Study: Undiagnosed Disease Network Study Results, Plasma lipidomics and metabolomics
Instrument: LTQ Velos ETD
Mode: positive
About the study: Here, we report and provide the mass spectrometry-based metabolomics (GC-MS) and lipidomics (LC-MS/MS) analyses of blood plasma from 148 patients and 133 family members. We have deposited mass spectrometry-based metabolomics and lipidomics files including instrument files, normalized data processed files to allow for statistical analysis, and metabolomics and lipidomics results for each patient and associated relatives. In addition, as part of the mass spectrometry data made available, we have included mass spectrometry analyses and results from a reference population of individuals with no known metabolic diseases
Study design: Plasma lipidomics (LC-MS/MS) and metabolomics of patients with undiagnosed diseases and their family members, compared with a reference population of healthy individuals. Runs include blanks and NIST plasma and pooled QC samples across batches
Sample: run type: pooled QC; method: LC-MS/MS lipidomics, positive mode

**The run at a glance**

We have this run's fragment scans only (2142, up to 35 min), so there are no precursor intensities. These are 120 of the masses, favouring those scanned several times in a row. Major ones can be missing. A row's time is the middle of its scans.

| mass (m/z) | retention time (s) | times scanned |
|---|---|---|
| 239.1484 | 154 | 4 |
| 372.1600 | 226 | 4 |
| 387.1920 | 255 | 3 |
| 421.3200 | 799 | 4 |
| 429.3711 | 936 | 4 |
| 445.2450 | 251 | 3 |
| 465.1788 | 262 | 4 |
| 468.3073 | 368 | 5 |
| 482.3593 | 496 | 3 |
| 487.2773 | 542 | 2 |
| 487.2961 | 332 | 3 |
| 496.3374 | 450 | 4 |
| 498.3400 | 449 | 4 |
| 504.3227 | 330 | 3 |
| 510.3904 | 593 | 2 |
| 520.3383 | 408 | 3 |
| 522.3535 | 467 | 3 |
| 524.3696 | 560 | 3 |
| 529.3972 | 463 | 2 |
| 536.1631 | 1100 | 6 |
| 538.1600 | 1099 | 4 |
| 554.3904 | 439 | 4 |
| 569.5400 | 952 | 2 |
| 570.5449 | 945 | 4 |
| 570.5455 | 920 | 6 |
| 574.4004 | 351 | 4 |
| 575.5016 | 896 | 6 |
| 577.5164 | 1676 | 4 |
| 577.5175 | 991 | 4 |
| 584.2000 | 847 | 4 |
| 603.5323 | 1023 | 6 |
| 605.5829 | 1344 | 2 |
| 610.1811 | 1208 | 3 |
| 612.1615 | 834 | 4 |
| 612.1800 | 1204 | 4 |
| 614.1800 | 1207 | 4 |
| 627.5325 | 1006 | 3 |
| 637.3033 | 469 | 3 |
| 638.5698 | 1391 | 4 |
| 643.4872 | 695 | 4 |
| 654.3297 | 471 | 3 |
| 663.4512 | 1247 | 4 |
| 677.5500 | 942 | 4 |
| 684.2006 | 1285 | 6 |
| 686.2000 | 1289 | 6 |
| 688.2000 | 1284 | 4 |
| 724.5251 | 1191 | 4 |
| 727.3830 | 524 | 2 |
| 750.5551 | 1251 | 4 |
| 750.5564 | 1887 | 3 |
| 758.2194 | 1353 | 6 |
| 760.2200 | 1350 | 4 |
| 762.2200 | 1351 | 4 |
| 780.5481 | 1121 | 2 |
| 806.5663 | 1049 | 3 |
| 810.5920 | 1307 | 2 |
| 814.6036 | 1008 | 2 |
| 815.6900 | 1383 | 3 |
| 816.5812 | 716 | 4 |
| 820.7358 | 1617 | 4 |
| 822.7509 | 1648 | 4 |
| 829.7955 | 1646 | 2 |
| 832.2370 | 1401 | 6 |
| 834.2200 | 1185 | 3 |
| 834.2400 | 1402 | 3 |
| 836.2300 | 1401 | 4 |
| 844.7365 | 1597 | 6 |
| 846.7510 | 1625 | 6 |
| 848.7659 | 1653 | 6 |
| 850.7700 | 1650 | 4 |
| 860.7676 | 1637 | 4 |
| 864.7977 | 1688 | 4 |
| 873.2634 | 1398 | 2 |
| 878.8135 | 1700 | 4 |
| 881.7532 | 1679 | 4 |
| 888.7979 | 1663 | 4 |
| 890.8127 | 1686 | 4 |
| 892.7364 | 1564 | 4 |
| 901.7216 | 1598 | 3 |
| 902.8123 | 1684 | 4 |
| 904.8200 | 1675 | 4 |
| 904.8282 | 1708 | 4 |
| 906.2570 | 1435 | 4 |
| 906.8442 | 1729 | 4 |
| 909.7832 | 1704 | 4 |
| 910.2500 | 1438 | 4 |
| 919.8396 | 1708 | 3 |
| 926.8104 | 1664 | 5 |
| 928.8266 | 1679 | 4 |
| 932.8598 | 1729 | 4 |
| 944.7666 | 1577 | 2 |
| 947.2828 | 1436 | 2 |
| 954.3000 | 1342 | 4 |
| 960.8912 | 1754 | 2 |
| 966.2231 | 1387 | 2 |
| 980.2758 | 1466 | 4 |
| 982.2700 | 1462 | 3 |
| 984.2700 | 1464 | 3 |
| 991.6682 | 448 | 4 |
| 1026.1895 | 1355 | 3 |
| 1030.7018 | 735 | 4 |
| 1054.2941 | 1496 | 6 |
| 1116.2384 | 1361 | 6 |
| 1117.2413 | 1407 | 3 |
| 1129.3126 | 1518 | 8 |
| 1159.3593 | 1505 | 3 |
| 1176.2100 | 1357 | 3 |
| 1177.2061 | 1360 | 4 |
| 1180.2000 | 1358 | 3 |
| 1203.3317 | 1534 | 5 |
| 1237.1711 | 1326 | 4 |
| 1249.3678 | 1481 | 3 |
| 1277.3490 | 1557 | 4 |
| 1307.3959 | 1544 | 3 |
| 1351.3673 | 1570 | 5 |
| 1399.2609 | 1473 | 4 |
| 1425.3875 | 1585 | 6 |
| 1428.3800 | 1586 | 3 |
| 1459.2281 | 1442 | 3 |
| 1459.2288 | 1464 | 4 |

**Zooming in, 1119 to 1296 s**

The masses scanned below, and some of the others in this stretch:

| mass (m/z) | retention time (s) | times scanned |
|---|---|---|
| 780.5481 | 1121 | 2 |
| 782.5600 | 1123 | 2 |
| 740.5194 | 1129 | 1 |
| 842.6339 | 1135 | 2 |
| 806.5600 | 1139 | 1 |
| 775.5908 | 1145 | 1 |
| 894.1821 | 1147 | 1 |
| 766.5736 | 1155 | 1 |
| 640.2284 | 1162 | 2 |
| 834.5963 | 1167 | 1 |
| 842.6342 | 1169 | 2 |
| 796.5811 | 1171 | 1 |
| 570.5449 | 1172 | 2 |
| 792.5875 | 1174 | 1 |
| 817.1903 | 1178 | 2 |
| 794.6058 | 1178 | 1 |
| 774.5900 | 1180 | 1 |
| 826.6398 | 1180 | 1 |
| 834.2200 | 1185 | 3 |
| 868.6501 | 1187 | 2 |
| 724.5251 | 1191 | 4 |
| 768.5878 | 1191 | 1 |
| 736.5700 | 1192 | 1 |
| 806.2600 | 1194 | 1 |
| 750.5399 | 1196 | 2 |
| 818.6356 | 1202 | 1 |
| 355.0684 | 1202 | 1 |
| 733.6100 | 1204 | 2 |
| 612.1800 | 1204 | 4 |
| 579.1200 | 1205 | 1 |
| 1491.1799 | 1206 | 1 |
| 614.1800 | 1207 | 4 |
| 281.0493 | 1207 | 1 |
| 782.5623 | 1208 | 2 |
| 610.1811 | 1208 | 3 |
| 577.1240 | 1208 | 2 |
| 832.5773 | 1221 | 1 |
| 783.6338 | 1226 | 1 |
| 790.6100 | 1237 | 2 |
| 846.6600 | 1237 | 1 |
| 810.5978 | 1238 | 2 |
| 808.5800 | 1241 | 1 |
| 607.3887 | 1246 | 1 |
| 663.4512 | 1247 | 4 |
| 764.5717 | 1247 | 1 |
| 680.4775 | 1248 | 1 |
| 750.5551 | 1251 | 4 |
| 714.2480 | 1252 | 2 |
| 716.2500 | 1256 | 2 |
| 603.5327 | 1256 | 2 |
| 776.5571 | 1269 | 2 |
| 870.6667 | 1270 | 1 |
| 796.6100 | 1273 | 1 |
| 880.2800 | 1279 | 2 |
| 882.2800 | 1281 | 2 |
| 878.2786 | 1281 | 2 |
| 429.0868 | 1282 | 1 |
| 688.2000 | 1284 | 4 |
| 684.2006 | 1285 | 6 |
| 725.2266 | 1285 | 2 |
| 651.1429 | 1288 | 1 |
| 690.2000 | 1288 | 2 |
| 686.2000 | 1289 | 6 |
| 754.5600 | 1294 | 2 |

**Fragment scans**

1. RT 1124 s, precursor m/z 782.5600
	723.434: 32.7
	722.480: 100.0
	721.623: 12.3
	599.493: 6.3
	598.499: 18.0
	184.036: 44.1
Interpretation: Tentative composition C42H82NNaO8P+. This scan alone may not settle the call.

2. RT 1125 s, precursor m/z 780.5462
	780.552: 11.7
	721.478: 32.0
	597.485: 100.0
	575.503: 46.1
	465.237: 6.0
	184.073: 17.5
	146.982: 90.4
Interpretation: Likely formula C42H80NO8P ([M+Na]+, ion C42H80NNaO8P+).
Peak assignments: 146.982 = C2H5NaO4P+; 465.237 = C23H39NaO6P+; 721.478 = C39H71NaO8P+; 780.552 = precursor

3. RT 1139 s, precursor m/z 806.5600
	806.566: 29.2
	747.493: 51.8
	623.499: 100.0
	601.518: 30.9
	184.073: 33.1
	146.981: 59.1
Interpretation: Tentative composition C44H82NNaO8P+. Likely class: Glycerophospholipids. This scan alone may not settle the call.
Peak assignments: 146.981 = C2H5NaO4P+; 747.493 = C41H73NaO8P+; 806.566 = precursor

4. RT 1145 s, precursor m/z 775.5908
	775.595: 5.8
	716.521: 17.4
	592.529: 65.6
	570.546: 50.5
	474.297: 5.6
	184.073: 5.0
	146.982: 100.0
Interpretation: Tentative composition C42H84N2O8P+. This ion alone may not settle the call.
Peak assignments: 184.073 = C5H15NO4P+; 474.297 = C24H45NO6P+; 570.546 = C35H72NO4+; 592.529 = C37H70NO4+; 716.521 = C39H75NO8P+; 775.595 = precursor

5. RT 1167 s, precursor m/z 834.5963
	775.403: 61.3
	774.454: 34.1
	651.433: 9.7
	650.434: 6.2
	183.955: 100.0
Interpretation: Tentative composition C48H85NO8P+. This scan alone may not settle the call.

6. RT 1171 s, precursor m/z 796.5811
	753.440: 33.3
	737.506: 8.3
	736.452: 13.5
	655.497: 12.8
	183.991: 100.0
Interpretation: Tentative composition C45H83NO8P+. This scan alone may not settle the call.
Peak assignments: 183.991 = C7H5O4P+•; 737.506 = C42H74O8P+

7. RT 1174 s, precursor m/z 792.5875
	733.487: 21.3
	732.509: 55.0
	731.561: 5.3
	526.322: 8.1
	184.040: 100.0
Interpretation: Tentative composition C46H83NO7P+.
Peak assignments: 184.040 = C11H6NO2+; 732.509 = C43H73O7P+•

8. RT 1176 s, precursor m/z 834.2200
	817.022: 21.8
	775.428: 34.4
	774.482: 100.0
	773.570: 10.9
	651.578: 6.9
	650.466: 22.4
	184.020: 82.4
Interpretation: Likely siloxane background ion. This scan alone may not settle the call.

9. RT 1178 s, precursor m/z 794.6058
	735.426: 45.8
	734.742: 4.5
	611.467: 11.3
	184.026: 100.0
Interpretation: Tentative composition C46H85NO7P+. This scan alone may not settle the call. Some main peaks are unassigned, so the spectrum may be mixed.

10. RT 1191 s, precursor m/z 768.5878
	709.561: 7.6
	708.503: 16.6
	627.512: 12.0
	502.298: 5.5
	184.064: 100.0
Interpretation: Tentatively the lipid PC 36:2 (C44H84NO8P, [M+H-H2O]+).
Peak assignments: 627.512 = C37H72O5P+

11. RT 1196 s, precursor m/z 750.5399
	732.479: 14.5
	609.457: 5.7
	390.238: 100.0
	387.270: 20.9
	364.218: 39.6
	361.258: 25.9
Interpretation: Tentative composition C43H77NO7P+. This scan alone may not settle the call.
Peak assignments: 387.270 = C28H35O+; 390.238 = C19H37NO5P+

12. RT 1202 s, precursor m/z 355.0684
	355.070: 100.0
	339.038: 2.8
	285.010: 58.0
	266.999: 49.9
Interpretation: Likely siloxane background ion.

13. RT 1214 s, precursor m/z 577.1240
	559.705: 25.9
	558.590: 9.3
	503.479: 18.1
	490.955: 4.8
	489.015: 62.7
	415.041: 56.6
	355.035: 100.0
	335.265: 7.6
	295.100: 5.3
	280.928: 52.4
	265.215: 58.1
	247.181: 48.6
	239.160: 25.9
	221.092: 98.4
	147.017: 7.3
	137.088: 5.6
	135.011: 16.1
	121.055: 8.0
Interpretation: Likely siloxane background ion. This scan alone may not settle the call.

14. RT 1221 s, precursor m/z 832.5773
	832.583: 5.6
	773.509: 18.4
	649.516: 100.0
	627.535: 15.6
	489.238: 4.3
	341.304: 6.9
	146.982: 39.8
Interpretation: Tentatively the lipid PC 38:4 (C46H84NO8P, [M+Na]+).
Peak assignments: 146.982 = C2H5NaO4P+; 341.304 = C21H41O3+; 489.238 = C25H39NaO6P+; 773.509 = C43H75NaO8P+; 832.583 = precursor

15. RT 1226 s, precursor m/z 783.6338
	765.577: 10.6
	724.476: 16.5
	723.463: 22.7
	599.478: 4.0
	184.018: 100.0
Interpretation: Tentatively the lipid SM 40:3;O2 (C45H87N2O6P, [M+H]+). This scan alone may not settle the call.
Peak assignments: 599.478 = C35H68O5P+

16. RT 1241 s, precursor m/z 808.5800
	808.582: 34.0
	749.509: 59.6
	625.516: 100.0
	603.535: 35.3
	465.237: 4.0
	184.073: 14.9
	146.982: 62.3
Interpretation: Tentative composition C44H84NNaO8P+. Likely class: Glycerophospholipids.
Peak assignments: 146.982 = C2H5NaO4P+; 465.237 = C23H39NaO6P+; 749.509 = C41H75NaO8P+; 808.582 = precursor

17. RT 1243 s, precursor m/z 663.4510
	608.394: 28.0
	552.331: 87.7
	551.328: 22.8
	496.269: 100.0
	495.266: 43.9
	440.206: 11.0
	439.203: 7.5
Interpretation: Likely Tris(2,4-di-tert-butylphenyl)phosphate, CC(C)(C)c1ccc(OP(=O)(Oc2ccc(C(C)(C)C)cc2C(C)(C)C)Oc2ccc(C(C)(C)C)cc2C(C)(C)C)c(C(C)(C)C)c1 (C42H63O4P, [M+H]+).

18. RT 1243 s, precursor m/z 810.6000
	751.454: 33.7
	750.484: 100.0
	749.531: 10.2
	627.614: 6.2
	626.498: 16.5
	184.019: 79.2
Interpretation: Tentative composition C46H85NO8P+. Some main peaks are unassigned, so the spectrum may be mixed.

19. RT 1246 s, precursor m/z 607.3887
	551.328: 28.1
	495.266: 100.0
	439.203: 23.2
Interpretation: Likely formula C38H55O4P ([M+H]+, ion C38H56O4P+). Likely class: Organic phosphoric acids and derivatives.
Possible structures for C38H55O4P [M+H]+ (probability): CC(C)(C)c1ccc(OP(=O)(Oc2ccc(C(C)(C)C)cc2C(C)(C)C)Oc2ccc(C(C)(C)C)cc2C(C)(C)C)cc1 (in silico) (0.16); (2-tert-butylphenyl) bis(2,4-ditert-butylphenyl) phosphate, CC(C)(C)c1ccc(OP(=O)(Oc2ccccc2C(C)(C)C)Oc2ccc(C(C)(C)C)cc2C(C)(C)C)c(C(C)(C)C)c1 (0.04); none of these (0.80)
Peak assignments: 439.203 = C26H32O4P+; 495.266 = C30H40O4P+; 551.328 = C34H48O4P+

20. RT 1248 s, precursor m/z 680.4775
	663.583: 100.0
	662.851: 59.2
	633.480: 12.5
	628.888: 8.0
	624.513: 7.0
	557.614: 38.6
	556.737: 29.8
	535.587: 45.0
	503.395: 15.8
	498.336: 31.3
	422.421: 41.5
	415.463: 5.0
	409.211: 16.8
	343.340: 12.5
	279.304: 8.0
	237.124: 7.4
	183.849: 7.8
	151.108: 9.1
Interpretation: Ion formula C42H67NO4P+; adduct and structure open. This ion alone may not settle the call. Some main peaks are unassigned, so the spectrum may be mixed.

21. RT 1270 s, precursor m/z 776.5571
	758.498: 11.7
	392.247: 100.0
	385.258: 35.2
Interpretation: Ion formula C45H79NO7P+; adduct and structure open. This scan alone may not settle the call.

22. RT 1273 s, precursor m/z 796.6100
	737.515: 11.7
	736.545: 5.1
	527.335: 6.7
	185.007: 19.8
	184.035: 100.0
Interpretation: Tentative composition C46H85NO7P+. The selected precursor is its M+2 isotope peak.

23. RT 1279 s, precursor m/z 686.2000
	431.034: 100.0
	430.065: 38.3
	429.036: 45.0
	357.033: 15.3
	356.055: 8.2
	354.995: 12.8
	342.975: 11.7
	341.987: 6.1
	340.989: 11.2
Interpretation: Likely siloxane background ion. This scan alone may not settle the call.

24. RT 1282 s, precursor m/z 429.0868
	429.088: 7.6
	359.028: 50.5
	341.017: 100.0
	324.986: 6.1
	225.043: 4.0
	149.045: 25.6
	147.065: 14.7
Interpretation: Likely siloxane background ion.

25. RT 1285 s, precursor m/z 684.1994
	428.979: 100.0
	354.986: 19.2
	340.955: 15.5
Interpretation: Likely siloxane background ion. This scan alone may not settle the call.

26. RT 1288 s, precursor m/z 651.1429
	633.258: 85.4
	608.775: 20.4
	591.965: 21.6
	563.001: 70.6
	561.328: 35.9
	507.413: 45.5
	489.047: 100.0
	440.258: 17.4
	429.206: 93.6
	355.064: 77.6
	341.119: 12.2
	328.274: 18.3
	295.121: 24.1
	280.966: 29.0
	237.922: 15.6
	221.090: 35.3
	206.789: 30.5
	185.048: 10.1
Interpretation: Likely siloxane background ion. This scan alone may not settle the call.

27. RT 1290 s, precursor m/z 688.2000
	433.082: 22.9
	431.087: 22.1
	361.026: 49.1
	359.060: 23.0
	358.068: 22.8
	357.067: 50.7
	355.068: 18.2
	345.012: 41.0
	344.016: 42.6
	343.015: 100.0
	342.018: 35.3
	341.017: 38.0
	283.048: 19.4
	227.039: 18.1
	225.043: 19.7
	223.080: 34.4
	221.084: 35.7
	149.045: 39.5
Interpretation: Ranked ion formulas (unconfirmed): C36H34NO13+, score 0.28.

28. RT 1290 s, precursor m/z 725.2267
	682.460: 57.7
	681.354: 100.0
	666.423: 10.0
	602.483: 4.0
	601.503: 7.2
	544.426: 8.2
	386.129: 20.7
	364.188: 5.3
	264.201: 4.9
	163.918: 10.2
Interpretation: Tentative composition C33H41O18+. This scan alone may not settle the call. Some main peaks are unassigned, so the spectrum may be mixed.

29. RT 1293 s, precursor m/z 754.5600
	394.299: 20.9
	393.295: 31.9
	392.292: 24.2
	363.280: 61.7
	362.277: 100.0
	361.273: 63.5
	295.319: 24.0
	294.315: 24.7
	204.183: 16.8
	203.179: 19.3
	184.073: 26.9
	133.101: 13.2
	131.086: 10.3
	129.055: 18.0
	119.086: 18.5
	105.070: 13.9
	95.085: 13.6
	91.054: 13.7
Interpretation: Low-mass fragments fit 133.101 C10H13+, 131.086 C10H11+, 119.086 C9H11+, 105.070 C8H9+, 95.085 C7H11+, 91.054 C7H7+.

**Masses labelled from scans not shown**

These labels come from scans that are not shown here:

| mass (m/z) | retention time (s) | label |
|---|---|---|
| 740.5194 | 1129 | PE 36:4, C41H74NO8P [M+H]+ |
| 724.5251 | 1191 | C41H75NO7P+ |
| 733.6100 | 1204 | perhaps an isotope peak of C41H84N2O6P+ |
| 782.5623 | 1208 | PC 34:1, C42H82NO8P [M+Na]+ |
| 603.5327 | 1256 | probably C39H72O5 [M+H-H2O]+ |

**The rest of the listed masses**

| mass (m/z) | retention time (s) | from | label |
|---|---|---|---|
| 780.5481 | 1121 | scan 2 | probably C42H80NO8P [M+Na]+ |
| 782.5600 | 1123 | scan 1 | tentatively C42H82NNaO8P+ |
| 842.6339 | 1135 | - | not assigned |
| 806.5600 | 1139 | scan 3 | tentatively C44H82NNaO8P+ |
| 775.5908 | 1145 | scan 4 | tentatively C42H84N2O8P+ |
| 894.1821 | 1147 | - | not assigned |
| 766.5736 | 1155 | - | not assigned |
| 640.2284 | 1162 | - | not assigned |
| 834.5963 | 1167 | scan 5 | tentatively C48H85NO8P+ |
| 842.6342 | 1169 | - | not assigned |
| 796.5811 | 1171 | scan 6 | tentatively C45H83NO8P+ |
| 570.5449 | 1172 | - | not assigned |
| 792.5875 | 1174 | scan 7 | tentatively C46H83NO7P+ |
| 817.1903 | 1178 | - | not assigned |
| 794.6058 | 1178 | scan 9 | tentatively C46H85NO7P+ (the spectrum may be mixed) |
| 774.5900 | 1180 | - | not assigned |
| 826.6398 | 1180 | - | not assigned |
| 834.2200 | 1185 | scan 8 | probably a siloxane background ion |
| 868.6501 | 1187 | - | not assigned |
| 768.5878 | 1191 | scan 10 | tentatively PC 36:2, C44H84NO8P [M+H-H2O]+ |
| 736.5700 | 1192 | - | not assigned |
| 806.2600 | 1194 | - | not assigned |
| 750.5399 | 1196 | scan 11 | tentatively C43H77NO7P+ |
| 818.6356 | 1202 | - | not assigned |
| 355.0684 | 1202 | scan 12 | probably a siloxane background ion |
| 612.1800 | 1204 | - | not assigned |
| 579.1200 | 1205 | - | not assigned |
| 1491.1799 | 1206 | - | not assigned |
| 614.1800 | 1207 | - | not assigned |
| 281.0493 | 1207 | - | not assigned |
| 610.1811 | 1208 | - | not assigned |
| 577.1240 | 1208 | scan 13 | probably a siloxane background ion |
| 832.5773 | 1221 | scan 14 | tentatively PC 38:4, C46H84NO8P [M+Na]+ |
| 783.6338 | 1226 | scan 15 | tentatively SM 40:3;O2, C45H87N2O6P [M+H]+ |
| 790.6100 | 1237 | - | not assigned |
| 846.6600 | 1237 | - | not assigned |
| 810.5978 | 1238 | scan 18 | tentatively C46H85NO8P+ (the spectrum may be mixed) |
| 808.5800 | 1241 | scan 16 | tentatively C44H84NNaO8P+ |
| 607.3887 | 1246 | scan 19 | probably C38H55O4P [M+H]+ |
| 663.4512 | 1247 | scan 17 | likely Tris(2,4-di-tert-butylphenyl)phosphate, C42H63O4P [M+H]+, usually a lab contaminant |
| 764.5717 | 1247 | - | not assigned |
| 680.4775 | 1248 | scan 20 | probably C42H67NO4P+ (the spectrum may be mixed) |
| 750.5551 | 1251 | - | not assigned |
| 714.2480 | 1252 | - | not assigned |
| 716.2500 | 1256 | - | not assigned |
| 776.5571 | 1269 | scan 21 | probably C45H79NO7P+ |
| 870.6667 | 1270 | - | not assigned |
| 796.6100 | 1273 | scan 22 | perhaps an isotope peak of C46H85NO7P+ |
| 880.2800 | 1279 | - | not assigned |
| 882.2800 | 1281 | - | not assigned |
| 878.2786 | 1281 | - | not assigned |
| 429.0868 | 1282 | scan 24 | probably a siloxane background ion |
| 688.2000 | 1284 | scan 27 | not assigned |
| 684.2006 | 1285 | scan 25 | probably a siloxane background ion |
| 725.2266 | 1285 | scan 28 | tentatively C33H41O18+ (the spectrum may be mixed) |
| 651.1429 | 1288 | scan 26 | probably a siloxane background ion |
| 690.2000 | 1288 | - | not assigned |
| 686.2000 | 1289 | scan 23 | probably a siloxane background ion |
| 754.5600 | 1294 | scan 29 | not assigned |